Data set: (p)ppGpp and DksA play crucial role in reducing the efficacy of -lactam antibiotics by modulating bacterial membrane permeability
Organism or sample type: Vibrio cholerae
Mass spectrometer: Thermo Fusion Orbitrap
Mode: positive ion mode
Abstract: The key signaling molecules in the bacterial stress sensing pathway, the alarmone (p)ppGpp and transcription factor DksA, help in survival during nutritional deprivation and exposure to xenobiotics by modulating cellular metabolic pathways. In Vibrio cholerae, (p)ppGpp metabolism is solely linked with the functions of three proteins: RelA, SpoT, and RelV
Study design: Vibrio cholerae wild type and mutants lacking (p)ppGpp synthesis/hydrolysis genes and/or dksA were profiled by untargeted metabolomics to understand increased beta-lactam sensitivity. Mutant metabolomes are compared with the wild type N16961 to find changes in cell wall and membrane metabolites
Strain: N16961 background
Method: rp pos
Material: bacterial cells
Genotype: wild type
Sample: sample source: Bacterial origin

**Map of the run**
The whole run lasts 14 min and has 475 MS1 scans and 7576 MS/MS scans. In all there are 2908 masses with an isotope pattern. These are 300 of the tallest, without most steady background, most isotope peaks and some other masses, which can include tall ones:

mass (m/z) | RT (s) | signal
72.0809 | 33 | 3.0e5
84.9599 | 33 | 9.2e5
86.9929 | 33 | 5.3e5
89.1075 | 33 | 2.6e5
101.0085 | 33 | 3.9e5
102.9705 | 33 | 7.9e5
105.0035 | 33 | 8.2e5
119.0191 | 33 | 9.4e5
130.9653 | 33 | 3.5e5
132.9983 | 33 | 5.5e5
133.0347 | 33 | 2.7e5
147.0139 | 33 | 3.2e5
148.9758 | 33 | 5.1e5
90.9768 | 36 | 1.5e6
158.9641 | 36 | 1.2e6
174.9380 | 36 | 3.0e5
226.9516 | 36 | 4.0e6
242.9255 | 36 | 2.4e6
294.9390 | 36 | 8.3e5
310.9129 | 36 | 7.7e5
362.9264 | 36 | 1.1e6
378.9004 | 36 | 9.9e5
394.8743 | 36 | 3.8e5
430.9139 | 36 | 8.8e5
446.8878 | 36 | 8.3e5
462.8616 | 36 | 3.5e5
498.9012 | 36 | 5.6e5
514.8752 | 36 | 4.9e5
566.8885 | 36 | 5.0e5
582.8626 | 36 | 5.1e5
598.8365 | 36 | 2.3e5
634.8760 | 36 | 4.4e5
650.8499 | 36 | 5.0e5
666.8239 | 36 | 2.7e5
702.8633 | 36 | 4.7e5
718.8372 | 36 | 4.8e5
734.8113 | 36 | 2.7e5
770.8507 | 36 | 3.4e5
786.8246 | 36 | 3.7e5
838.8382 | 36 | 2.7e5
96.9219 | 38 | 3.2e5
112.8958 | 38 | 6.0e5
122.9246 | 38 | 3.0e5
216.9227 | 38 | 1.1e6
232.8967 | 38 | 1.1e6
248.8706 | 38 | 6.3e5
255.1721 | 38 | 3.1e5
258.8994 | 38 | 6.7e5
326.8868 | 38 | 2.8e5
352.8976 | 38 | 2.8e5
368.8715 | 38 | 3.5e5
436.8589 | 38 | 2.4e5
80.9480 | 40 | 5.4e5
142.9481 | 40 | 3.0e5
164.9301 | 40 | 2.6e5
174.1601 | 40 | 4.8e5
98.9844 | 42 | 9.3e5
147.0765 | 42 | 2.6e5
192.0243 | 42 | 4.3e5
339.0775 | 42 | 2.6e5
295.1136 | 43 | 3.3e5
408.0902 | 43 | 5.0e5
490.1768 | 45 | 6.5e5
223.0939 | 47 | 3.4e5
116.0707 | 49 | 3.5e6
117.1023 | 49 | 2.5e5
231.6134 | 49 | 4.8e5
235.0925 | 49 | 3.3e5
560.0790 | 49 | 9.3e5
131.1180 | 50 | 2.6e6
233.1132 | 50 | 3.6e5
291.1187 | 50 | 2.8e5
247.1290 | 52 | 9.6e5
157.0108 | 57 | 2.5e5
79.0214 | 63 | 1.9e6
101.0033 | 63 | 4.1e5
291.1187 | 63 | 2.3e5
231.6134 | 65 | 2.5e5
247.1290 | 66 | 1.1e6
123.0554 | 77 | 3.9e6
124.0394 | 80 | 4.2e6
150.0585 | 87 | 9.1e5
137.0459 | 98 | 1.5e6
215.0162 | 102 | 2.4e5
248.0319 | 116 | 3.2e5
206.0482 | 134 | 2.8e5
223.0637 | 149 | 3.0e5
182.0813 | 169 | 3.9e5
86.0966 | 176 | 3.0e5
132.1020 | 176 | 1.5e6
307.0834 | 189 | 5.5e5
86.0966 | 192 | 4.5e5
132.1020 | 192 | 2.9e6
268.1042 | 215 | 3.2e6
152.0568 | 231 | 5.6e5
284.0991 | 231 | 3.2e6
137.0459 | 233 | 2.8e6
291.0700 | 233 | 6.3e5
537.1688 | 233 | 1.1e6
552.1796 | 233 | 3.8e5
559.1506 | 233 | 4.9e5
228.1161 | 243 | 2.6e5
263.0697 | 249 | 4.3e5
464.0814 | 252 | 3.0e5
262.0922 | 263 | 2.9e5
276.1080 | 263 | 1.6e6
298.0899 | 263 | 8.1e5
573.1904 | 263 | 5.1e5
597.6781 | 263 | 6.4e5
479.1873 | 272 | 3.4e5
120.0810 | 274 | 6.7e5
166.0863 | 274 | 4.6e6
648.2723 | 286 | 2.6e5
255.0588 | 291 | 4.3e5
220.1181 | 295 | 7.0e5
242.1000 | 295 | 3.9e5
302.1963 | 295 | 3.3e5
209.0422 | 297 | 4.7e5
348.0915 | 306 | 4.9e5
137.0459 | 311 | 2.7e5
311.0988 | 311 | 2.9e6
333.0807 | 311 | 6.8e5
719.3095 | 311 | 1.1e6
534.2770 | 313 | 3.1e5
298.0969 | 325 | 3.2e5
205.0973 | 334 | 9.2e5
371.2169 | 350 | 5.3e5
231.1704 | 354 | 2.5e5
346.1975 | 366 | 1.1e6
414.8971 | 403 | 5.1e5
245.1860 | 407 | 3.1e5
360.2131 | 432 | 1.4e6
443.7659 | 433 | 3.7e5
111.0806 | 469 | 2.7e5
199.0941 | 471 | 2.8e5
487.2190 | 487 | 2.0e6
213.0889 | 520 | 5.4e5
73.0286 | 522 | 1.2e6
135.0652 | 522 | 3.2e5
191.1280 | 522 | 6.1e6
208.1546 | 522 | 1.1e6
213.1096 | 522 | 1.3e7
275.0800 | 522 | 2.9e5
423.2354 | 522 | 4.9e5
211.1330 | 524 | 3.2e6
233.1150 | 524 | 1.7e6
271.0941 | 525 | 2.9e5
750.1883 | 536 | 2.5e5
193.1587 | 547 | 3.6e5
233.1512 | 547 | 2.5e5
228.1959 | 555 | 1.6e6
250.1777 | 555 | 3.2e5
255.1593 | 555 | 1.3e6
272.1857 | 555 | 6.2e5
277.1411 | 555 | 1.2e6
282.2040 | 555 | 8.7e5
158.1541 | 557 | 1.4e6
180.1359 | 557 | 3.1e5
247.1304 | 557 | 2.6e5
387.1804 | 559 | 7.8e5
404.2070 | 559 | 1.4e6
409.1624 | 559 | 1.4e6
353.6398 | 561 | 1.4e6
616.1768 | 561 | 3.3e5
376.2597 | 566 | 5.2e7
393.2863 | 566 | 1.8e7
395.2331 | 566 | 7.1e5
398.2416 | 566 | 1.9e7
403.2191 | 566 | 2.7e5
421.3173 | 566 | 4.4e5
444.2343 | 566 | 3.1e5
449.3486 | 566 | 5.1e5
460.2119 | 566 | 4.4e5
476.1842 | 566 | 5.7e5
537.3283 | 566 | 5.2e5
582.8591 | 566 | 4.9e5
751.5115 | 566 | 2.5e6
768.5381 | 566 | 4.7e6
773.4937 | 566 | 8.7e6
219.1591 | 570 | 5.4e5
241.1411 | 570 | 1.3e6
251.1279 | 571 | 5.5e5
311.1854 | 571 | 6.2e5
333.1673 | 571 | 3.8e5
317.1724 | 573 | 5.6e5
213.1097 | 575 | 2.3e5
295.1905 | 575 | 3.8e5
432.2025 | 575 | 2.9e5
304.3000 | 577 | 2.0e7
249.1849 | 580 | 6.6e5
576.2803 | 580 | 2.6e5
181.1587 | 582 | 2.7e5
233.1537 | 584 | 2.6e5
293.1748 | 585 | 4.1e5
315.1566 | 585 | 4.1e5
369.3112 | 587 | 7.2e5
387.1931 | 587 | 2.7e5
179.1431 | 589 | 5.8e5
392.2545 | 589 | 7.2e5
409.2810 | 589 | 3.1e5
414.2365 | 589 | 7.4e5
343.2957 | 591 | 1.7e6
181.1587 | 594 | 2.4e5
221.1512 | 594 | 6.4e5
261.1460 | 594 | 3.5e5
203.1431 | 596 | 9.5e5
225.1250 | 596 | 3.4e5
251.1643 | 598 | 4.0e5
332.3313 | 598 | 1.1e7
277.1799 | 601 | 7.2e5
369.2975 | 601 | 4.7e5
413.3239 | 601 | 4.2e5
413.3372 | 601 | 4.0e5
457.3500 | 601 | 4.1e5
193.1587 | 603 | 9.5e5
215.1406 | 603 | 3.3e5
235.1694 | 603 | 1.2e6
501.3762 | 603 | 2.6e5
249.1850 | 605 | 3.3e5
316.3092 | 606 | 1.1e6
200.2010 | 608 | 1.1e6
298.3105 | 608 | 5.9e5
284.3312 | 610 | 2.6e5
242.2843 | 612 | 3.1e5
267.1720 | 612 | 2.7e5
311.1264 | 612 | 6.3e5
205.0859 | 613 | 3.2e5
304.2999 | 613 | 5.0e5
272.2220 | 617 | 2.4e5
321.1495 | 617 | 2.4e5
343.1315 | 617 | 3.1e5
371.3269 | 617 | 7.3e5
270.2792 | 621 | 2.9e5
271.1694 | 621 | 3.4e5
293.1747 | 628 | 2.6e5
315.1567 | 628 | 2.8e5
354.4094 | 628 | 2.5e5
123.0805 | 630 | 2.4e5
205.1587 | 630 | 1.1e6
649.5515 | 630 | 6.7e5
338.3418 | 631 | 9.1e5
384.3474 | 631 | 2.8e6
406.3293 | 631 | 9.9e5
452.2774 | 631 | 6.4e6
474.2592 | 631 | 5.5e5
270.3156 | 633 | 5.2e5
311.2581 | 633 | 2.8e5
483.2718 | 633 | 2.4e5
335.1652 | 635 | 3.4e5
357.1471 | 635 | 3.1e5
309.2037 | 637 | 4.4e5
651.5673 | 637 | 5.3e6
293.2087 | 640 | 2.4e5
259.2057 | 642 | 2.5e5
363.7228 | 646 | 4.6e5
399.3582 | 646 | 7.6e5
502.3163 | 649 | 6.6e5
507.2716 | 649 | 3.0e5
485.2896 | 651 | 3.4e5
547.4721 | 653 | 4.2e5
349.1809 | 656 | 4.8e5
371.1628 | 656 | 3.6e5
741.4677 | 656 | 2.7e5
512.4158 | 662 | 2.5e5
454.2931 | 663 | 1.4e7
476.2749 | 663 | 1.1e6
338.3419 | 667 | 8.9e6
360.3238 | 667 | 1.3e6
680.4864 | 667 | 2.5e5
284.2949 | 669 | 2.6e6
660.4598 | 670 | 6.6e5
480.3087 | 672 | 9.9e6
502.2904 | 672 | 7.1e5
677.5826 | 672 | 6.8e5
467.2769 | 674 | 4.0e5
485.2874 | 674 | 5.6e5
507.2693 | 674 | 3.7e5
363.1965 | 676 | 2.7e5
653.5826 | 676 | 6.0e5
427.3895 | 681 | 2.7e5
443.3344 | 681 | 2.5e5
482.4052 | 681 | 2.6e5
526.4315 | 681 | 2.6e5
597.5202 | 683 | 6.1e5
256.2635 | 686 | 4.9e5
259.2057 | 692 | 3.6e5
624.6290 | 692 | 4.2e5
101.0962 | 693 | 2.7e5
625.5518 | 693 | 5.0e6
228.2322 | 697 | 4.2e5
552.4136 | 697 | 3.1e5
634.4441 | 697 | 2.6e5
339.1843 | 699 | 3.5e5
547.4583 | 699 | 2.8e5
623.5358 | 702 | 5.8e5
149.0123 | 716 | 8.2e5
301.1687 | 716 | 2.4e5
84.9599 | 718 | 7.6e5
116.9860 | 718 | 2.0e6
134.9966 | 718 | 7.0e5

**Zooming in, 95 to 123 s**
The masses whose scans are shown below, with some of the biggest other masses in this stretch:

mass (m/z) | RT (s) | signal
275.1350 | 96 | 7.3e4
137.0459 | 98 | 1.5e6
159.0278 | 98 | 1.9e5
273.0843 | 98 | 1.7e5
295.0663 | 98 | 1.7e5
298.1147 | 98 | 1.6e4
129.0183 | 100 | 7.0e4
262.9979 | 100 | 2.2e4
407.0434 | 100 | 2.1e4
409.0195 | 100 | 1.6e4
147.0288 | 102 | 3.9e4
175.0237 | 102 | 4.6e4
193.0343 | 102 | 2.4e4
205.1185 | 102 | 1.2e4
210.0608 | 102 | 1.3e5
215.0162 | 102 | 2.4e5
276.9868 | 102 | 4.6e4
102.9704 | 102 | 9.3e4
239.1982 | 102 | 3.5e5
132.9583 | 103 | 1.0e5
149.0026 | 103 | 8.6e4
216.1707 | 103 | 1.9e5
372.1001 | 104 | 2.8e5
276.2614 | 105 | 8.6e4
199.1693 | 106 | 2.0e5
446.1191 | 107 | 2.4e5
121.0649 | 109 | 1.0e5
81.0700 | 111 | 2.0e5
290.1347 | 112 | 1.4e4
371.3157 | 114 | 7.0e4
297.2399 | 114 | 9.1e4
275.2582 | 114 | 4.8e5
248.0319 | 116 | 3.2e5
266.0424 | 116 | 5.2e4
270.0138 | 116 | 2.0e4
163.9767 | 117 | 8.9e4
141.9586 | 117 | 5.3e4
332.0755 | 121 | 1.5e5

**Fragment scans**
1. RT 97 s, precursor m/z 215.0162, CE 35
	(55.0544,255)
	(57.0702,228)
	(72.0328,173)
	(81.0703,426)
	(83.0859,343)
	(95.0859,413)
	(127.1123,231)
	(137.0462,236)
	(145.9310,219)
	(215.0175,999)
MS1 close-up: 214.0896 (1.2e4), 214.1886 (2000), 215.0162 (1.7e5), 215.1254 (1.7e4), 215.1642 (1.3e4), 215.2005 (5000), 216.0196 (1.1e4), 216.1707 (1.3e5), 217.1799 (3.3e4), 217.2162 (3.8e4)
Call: The ion is C6H8NaO7+. Another ion of the same compound would help confirm this.

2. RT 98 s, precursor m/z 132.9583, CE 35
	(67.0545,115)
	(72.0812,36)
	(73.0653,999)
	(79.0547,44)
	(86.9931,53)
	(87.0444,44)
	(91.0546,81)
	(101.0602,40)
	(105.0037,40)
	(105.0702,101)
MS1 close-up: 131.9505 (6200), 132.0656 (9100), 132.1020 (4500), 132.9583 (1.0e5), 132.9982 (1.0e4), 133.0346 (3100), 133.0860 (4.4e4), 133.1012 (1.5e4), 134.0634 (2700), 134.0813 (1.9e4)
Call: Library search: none. No confident formula.

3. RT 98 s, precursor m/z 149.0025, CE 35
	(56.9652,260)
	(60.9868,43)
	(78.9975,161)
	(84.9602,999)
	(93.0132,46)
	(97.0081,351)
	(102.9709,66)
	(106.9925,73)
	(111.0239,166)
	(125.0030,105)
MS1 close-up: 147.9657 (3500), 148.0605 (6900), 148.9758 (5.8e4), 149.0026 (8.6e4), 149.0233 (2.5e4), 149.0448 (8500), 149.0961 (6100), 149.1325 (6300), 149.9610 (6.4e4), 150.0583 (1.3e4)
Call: Probably not a sample metabolite as such: calcium adduct ion, CaC5H5N2O+. Estimated probability 0.70. The spectrum may be mixed.

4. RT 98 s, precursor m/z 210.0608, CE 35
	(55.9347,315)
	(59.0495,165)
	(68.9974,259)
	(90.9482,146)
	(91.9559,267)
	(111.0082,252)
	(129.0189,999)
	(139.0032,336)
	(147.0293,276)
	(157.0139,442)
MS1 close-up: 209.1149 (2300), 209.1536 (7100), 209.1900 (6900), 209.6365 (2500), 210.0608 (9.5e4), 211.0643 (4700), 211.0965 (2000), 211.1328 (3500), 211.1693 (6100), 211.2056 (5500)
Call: Elutes with scan 1, and together they fit one molecule, C6H8O7, as [M+Na]+ there and [M+NH4]+ here. [M+NH4]+ of C6H8O7; best candidate, uncertain: Citric acid, O=C(O)CC(O)(CC(=O)O)C(=O)O. Estimated probability 0.64. Likely class: Carboxylic acids and derivatives.
Structure candidates for C6H8O7 [M+NH4]+, most likely first:
  Citric acid, O=C(O)CC(O)(CC(=O)O)C(=O)O, p=0.64
  2-(dioxiran-3-ylmethyl)-2-hydroxybutanedioic acid, O=C(O)CC(O)(CC1OO1)C(=O)O, p=0.05
  2-[(3R)-3,5,5-trihydroxy-2-oxooxolan-3-yl]acetic acid, O=C(O)CC1(O)CC(O)(O)OC1=O, p=0.03
  2-(1-hydroperoxyethenyl)-2-hydroxybutanedioic acid, C=C(OO)C(O)(CC(=O)O)C(=O)O, p=0.03
  not listed, p=0.25
Peak formulas, by exact mass:
  157.0139 C6H5O5+ (loss of 2 H2O + NH3)
  147.0293 C5H7O5+ (loss of CH5NO2)
  129.0189 C5H5O4+
  111.0082 C5H3O3+
  68.9974 C3HO2+
  59.0495 C3H7O+ (loss of C3H5NO6)

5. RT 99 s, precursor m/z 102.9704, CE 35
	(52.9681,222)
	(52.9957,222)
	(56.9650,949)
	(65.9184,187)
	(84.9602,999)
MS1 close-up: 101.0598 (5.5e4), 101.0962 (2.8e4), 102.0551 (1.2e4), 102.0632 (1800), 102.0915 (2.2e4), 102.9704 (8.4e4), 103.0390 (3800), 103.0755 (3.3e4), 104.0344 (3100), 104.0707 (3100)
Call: Reads as inorganic or metal-containing ion. Estimated probability 0.65.

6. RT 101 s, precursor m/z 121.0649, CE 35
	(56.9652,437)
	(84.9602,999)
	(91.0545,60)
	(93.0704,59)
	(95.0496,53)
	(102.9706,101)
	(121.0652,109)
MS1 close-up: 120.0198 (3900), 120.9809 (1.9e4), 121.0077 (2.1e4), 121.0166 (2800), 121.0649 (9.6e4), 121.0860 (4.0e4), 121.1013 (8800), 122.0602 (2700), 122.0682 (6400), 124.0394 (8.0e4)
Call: The ion is C8H9O+. May be an in-source fragment. Some main peaks are unassigned, so the spectrum may be mixed.

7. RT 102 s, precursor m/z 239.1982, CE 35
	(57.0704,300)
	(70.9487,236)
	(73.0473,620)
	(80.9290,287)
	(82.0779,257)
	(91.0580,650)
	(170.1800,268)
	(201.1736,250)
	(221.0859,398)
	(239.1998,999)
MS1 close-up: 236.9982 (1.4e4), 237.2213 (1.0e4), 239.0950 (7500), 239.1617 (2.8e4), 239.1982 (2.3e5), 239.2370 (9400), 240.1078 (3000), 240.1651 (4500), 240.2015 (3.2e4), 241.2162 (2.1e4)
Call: Reads as siloxane background ion. This scan alone may not settle the call. Estimated probability 0.93.

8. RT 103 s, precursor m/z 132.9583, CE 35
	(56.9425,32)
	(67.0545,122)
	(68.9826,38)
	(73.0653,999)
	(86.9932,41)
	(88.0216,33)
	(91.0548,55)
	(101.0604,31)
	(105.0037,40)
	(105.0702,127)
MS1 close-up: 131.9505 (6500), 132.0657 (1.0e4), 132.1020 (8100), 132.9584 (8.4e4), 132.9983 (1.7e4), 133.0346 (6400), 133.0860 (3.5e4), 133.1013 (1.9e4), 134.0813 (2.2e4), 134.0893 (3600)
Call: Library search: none. No confident formula.

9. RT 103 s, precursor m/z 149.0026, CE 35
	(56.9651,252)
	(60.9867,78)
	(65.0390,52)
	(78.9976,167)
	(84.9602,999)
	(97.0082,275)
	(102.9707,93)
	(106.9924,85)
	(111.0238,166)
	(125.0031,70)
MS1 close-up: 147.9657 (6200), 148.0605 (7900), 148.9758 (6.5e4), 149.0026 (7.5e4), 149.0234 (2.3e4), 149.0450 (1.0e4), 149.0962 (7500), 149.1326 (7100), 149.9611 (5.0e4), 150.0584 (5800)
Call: Probably not a sample metabolite as such: calcium adduct ion, CaC5H5N2O+. Estimated probability 0.70. The spectrum may be mixed.

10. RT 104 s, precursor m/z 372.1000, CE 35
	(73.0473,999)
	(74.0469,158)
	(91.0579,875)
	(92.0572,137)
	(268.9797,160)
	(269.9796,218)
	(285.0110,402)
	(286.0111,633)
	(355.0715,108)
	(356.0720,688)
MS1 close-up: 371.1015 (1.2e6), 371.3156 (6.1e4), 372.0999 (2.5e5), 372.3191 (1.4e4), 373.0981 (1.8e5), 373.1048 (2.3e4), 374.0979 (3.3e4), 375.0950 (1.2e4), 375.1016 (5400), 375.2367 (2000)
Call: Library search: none. No confident formula.

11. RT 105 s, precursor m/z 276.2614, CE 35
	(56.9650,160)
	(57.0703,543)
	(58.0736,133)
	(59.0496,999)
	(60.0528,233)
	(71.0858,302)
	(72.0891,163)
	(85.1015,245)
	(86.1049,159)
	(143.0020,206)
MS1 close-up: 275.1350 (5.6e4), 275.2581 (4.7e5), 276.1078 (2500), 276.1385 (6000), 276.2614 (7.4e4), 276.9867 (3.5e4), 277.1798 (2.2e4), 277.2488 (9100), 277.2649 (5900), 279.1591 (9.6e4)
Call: C16H35O3+; most likely C16H34O3 as [M+H]+. No structure assigned. What was isolated is the M+1 isotope of that ion. Estimated probability 0.92.

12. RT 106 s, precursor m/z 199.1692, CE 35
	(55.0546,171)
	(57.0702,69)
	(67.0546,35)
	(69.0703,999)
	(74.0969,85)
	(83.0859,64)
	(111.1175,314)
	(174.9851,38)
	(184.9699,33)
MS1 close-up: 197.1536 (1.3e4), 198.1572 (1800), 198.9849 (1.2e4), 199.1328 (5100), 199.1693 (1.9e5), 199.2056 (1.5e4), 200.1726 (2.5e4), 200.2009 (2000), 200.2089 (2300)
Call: C12H23O2+; most likely C12H22O2 as [M+H]+. No structure assigned. Estimated probability 0.88.
Peak formulas, by exact mass:
  111.1175 C8H15+ (loss of C4H8O2)
  83.0859 C6H11+ (loss of C6H12O2)
  69.0703 C5H9+ (loss of C7H14O2)
  57.0702 C4H9+ (loss of C8H14O2)
  55.0546 C4H7+ (loss of C8H16O2)

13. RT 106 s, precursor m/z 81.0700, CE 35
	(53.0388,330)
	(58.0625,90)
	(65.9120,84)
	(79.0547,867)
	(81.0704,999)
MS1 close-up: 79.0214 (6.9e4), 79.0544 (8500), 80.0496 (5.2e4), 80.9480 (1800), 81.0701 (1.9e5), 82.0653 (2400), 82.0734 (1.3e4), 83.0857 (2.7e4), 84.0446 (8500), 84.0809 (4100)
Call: The ion is C6H9+.

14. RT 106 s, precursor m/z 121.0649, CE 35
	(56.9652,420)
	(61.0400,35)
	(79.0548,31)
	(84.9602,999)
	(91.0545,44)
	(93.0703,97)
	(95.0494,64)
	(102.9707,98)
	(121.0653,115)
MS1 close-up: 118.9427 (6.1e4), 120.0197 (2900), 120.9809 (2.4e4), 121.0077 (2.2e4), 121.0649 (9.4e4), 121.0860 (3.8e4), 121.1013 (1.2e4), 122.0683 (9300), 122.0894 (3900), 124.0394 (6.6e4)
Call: The ion is C8H9O+. May be an in-source fragment. Some main peaks are unassigned, so the spectrum may be mixed. The spectrum may be mixed.

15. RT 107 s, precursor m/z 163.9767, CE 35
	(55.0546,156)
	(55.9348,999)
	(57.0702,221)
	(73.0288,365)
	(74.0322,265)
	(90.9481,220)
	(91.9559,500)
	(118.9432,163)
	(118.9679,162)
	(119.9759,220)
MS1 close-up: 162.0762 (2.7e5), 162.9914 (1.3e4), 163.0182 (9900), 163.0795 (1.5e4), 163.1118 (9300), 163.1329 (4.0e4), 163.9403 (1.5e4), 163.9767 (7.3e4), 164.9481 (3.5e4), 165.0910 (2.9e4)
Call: Reads as inorganic or metal-containing ion. Estimated probability 0.80.

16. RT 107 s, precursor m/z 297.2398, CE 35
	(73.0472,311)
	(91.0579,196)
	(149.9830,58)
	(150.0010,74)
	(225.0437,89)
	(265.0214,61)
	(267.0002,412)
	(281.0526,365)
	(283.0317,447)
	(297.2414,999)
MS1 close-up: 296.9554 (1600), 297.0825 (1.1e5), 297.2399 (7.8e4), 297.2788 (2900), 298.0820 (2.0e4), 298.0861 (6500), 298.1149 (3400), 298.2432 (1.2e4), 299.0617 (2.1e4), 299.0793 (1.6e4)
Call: The ion is C16H34NaO3+. Another ion of the same compound would help confirm this. Some main peaks are unassigned, so the spectrum may be mixed. The spectrum may be mixed.

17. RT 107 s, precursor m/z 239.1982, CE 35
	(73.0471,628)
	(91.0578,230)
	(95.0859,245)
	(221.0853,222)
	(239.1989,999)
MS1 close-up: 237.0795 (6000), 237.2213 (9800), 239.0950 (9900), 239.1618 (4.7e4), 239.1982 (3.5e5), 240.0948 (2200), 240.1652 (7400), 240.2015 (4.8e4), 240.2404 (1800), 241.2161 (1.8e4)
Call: Reads as siloxane background ion. This scan alone may not settle the call. Estimated probability 0.93.

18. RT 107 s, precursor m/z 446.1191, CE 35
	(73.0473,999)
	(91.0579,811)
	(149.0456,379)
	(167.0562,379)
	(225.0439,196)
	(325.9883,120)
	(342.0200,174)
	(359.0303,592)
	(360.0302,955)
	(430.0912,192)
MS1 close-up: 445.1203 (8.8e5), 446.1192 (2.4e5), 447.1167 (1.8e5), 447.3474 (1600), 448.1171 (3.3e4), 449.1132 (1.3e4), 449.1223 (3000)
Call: Reads as siloxane background ion. Estimated probability 0.95.

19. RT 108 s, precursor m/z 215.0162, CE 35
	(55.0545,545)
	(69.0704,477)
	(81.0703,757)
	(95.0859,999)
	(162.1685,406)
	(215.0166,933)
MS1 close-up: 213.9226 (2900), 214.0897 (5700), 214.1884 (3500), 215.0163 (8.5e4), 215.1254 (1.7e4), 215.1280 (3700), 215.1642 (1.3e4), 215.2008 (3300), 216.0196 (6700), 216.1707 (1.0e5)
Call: Appears at about the same time as scan 4, and the two masses fit one molecule, C6H8O7, as [M+NH4]+ there and [M+Na]+ here. The ion is then C6H8NaO7+.

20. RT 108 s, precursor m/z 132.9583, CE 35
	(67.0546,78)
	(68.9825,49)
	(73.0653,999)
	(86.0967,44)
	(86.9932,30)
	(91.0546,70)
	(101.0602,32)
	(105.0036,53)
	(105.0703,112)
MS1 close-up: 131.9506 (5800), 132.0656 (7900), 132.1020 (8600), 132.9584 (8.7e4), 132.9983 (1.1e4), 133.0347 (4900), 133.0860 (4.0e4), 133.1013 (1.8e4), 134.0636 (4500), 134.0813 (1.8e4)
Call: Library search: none. No confident formula.

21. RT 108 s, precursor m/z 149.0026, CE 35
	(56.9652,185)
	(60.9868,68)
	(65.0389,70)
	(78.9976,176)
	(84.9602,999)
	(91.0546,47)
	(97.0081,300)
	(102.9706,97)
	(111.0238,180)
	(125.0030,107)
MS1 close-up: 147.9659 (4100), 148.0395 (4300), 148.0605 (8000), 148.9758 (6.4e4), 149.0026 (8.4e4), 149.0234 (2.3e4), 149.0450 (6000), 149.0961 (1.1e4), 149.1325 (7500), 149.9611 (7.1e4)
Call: Probably not a sample metabolite as such: calcium adduct ion, CaC5H5N2O+. Estimated probability 0.70. The spectrum may be mixed.

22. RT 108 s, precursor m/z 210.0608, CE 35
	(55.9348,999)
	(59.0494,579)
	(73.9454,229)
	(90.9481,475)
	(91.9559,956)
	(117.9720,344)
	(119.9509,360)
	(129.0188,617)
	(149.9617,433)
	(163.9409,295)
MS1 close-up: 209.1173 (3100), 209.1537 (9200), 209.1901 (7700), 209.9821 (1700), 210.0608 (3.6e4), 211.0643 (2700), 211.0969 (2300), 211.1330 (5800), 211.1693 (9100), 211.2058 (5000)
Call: Appears at about the same time as scan 1, and the two masses fit one molecule, C6H8O7, as [M+Na]+ there and [M+NH4]+ here. That would make the ion C6H12NO7+.

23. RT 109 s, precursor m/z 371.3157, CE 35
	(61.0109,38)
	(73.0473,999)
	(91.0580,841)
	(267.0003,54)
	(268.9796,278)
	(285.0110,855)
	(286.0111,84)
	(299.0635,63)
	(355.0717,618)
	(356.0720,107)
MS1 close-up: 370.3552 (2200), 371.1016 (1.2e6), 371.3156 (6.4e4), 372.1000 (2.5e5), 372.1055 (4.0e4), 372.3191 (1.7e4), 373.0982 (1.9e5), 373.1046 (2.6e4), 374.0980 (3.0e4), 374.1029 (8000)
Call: Best ion formula, uncertain: C22H43O4+. The call may need more than this one scan. Some main peaks are unassigned, so the spectrum may be mixed. The spectrum may be mixed.

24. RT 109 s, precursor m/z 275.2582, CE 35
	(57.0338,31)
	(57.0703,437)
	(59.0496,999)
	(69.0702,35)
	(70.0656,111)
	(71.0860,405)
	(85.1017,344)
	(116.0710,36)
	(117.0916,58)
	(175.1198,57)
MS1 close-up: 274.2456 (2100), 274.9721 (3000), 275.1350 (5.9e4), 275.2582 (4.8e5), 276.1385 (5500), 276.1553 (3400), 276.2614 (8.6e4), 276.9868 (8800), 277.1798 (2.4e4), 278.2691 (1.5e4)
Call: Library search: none. No confident formula. By mass alone: 117.0916 C6H13O2+, 85.1017 C6H13+, 71.0860 C5H11+, 70.0656 C4H8N+, 59.0496 C3H7O+, 57.0703 C4H9+.

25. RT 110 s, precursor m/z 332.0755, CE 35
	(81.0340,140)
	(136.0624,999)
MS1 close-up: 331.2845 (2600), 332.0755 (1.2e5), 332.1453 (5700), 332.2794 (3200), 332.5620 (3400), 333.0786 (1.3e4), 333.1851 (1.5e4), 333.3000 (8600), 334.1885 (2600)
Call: [M+H]+ of C10H14N5O6P, probably Deoxyadenosine monophosphate, Nc1ncnc2c1ncn2C1CC(O)C(COP(=O)(O)O)O1. Estimated probability 0.88.
Structure candidates for C10H14N5O6P [M+H]+, most likely first:
  Deoxyadenosine monophosphate, Nc1ncnc2c1ncn2C1CC(O)C(COP(=O)(O)O)O1, p=0.88
  not listed, p=0.12
Peak formulas, by exact mass:
  136.0624 C5H6N5+ protonated adenine
  81.0340 C5H5O+

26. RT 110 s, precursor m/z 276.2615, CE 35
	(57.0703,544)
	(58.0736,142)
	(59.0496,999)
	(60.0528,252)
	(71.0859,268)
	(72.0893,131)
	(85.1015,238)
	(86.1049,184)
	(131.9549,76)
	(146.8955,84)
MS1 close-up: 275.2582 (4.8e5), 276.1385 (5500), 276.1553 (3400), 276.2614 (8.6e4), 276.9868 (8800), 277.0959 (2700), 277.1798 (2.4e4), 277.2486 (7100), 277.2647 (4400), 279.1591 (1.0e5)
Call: C16H35O3+; most likely C16H34O3 as [M+H]+. No structure assigned. What was isolated is the M+1 isotope of that ion. Estimated probability 0.92.

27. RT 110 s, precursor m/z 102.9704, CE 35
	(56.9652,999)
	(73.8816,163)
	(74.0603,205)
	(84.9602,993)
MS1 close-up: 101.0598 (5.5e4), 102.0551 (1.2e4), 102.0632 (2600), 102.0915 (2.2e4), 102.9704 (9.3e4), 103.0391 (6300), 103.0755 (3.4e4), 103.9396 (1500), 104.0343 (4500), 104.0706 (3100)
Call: Reads as inorganic or metal-containing ion. This scan alone may not settle the call. Estimated probability 0.78.

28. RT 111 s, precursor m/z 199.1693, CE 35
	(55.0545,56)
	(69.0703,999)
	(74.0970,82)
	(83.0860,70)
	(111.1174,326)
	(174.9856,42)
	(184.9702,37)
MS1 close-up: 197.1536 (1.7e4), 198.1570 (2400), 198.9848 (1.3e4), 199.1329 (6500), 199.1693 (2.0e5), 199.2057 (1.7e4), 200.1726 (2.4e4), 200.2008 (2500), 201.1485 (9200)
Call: C12H23O2+; most likely C12H22O2 as [M+H]+. No structure assigned. Estimated probability 0.88.
Peak formulas, by exact mass:
  111.1174 C8H15+ (loss of C4H8O2)
  83.0860 C6H11+ (loss of C6H12O2)
  69.0703 C5H9+ (loss of C7H14O2)
  55.0545 C4H7+ (loss of C8H16O2)

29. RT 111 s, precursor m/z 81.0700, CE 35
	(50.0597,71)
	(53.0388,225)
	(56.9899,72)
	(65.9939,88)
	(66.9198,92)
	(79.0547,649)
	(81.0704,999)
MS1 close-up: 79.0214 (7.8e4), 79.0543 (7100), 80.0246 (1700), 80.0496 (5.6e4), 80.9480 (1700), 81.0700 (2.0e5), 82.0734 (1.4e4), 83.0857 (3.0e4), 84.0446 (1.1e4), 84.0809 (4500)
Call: Best ion formula, uncertain: C6H9+.

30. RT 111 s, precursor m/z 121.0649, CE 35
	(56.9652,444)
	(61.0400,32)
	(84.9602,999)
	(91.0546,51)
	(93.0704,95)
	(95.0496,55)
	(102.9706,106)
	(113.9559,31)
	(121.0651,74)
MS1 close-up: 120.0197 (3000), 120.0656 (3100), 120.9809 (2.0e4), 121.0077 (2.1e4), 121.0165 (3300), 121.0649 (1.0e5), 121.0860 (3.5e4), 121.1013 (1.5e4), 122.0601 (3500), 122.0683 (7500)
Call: Best ion formula, uncertain: C8H9O+. The call may need more than this one scan. Some main peaks are unassigned, so the spectrum may be mixed.

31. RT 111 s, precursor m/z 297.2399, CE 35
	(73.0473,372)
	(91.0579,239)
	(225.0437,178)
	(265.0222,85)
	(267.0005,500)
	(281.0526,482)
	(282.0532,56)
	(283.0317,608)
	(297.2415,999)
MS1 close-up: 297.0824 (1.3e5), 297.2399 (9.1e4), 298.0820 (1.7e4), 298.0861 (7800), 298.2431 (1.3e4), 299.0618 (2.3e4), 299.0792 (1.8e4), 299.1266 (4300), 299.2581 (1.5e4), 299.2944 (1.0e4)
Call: The ion is C16H34NaO3+. Another ion of the same compound would help confirm this. Some main peaks are unassigned, so the spectrum may be mixed. The spectrum may be mixed.

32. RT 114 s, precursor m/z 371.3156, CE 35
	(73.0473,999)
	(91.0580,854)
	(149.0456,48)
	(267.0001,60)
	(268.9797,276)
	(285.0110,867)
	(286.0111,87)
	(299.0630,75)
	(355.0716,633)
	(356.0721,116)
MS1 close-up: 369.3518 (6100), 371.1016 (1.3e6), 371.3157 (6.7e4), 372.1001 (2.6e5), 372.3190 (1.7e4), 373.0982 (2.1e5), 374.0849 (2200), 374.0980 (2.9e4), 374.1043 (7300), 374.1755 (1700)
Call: Best ion formula, uncertain: C22H43O4+. The call may need more than this one scan. Some main peaks are unassigned, so the spectrum may be mixed. The spectrum may be mixed.

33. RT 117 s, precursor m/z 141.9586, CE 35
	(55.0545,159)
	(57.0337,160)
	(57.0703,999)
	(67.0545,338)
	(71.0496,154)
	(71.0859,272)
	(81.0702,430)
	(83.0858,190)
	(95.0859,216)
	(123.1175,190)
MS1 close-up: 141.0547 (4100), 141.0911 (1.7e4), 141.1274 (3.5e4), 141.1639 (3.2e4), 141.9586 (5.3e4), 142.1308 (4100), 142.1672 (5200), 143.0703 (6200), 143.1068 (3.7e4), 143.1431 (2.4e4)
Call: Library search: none. No confident formula.

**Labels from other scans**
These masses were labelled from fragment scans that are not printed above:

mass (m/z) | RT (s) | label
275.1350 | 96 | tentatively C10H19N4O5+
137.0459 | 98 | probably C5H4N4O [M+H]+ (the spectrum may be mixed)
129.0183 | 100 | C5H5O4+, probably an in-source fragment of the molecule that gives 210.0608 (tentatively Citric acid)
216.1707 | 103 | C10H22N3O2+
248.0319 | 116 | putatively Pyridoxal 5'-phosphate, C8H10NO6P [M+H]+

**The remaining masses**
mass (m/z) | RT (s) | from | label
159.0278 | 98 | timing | probably [M+Na]+ of the molecule that gives 137.0459 (C5H4N4O)
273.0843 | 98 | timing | probably [2M+H]+ of the molecule that gives 137.0459 (C5H4N4O)
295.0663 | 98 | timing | probably [2M+Na]+ of the molecule that gives 137.0459 (C5H4N4O)
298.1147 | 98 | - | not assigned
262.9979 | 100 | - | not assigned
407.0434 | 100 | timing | probably [2M+Na]+ of the molecule that gives 210.0608 (tentatively Citric acid)
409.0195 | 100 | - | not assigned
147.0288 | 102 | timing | probably an in-source fragment of the molecule that gives 210.0608 (tentatively Citric acid)
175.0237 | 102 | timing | probably [M+H-H2O]+ of the molecule that gives 210.0608 (tentatively Citric acid)
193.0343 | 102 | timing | probably [M+H]+ of the molecule that gives 210.0608 (tentatively Citric acid)
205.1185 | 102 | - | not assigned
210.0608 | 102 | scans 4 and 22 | tentatively Citric acid, C6H8O7 [M+NH4]+
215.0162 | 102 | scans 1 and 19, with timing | probably [M+Na]+ of the molecule that gives 210.0608 (tentatively Citric acid)
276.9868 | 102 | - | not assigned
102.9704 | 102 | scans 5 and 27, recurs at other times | probably an inorganic or metal-containing ion (perhaps background, or a peak's tail)
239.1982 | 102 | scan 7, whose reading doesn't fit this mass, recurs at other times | not assigned (perhaps background, or a peak's tail)
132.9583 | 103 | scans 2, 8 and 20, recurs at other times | not assigned (perhaps background, or a peak's tail)
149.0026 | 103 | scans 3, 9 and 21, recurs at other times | probably a calcium adduct ion (perhaps background, or a peak's tail)
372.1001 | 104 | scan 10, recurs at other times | not assigned (perhaps background, or a peak's tail)
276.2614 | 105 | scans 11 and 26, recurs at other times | perhaps an isotope peak of C16H35O3+ (perhaps background, or a peak's tail)
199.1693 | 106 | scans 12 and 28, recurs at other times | probably C12H22O2 [M+H]+ (perhaps background, or a peak's tail)
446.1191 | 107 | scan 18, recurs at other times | probably a siloxane background ion (perhaps background, or a peak's tail)
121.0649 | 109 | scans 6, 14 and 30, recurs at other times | probably C8H9O+ (the spectrum may be mixed) (perhaps background, or a peak's tail)
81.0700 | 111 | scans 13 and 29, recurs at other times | probably C6H9+ (perhaps background, or a peak's tail)
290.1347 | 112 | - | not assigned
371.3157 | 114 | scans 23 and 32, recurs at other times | tentatively C22H43O4+ (the spectrum may be mixed) (perhaps background, or a peak's tail)
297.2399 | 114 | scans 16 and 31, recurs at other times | probably C16H34NaO3+ (the spectrum may be mixed) (perhaps background, or a peak's tail)
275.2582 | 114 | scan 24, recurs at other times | not assigned (perhaps background, or a peak's tail)
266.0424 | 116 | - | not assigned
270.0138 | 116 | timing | probably [M+Na]+ of the molecule that gives 248.0319 (putatively Pyridoxal 5'-phosphate)
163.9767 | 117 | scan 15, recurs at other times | probably an inorganic or metal-containing ion (perhaps background, or a peak's tail)
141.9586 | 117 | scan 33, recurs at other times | not assigned (perhaps background, or a peak's tail)
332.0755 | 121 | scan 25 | likely Deoxyadenosine monophosphate, C10H14N5O6P [M+H]+

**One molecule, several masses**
- At 98 s, 4 masses probably come from one molecule, C5H4N4O: 137.0459 [M+H]+, 159.0278 [M+Na]+, 273.0843 [2M+H]+ and 295.0663 [2M+Na]+.
- At 102 s, 7 masses probably come from one molecule, tentatively Citric acid (C6H8O7): 210.0608 [M+NH4]+, 193.0343 [M+H]+, 215.0162 [M+Na]+, 175.0237 [M+H-H2O]+, 407.0434 [2M+Na]+, 129.0183 fragment and 147.0288 fragment.
- At 116 s, 2 masses probably come from one molecule, putatively Pyridoxal 5'-phosphate (C8H10NO6P): 248.0319 [M+H]+ and 270.0138 [M+Na]+.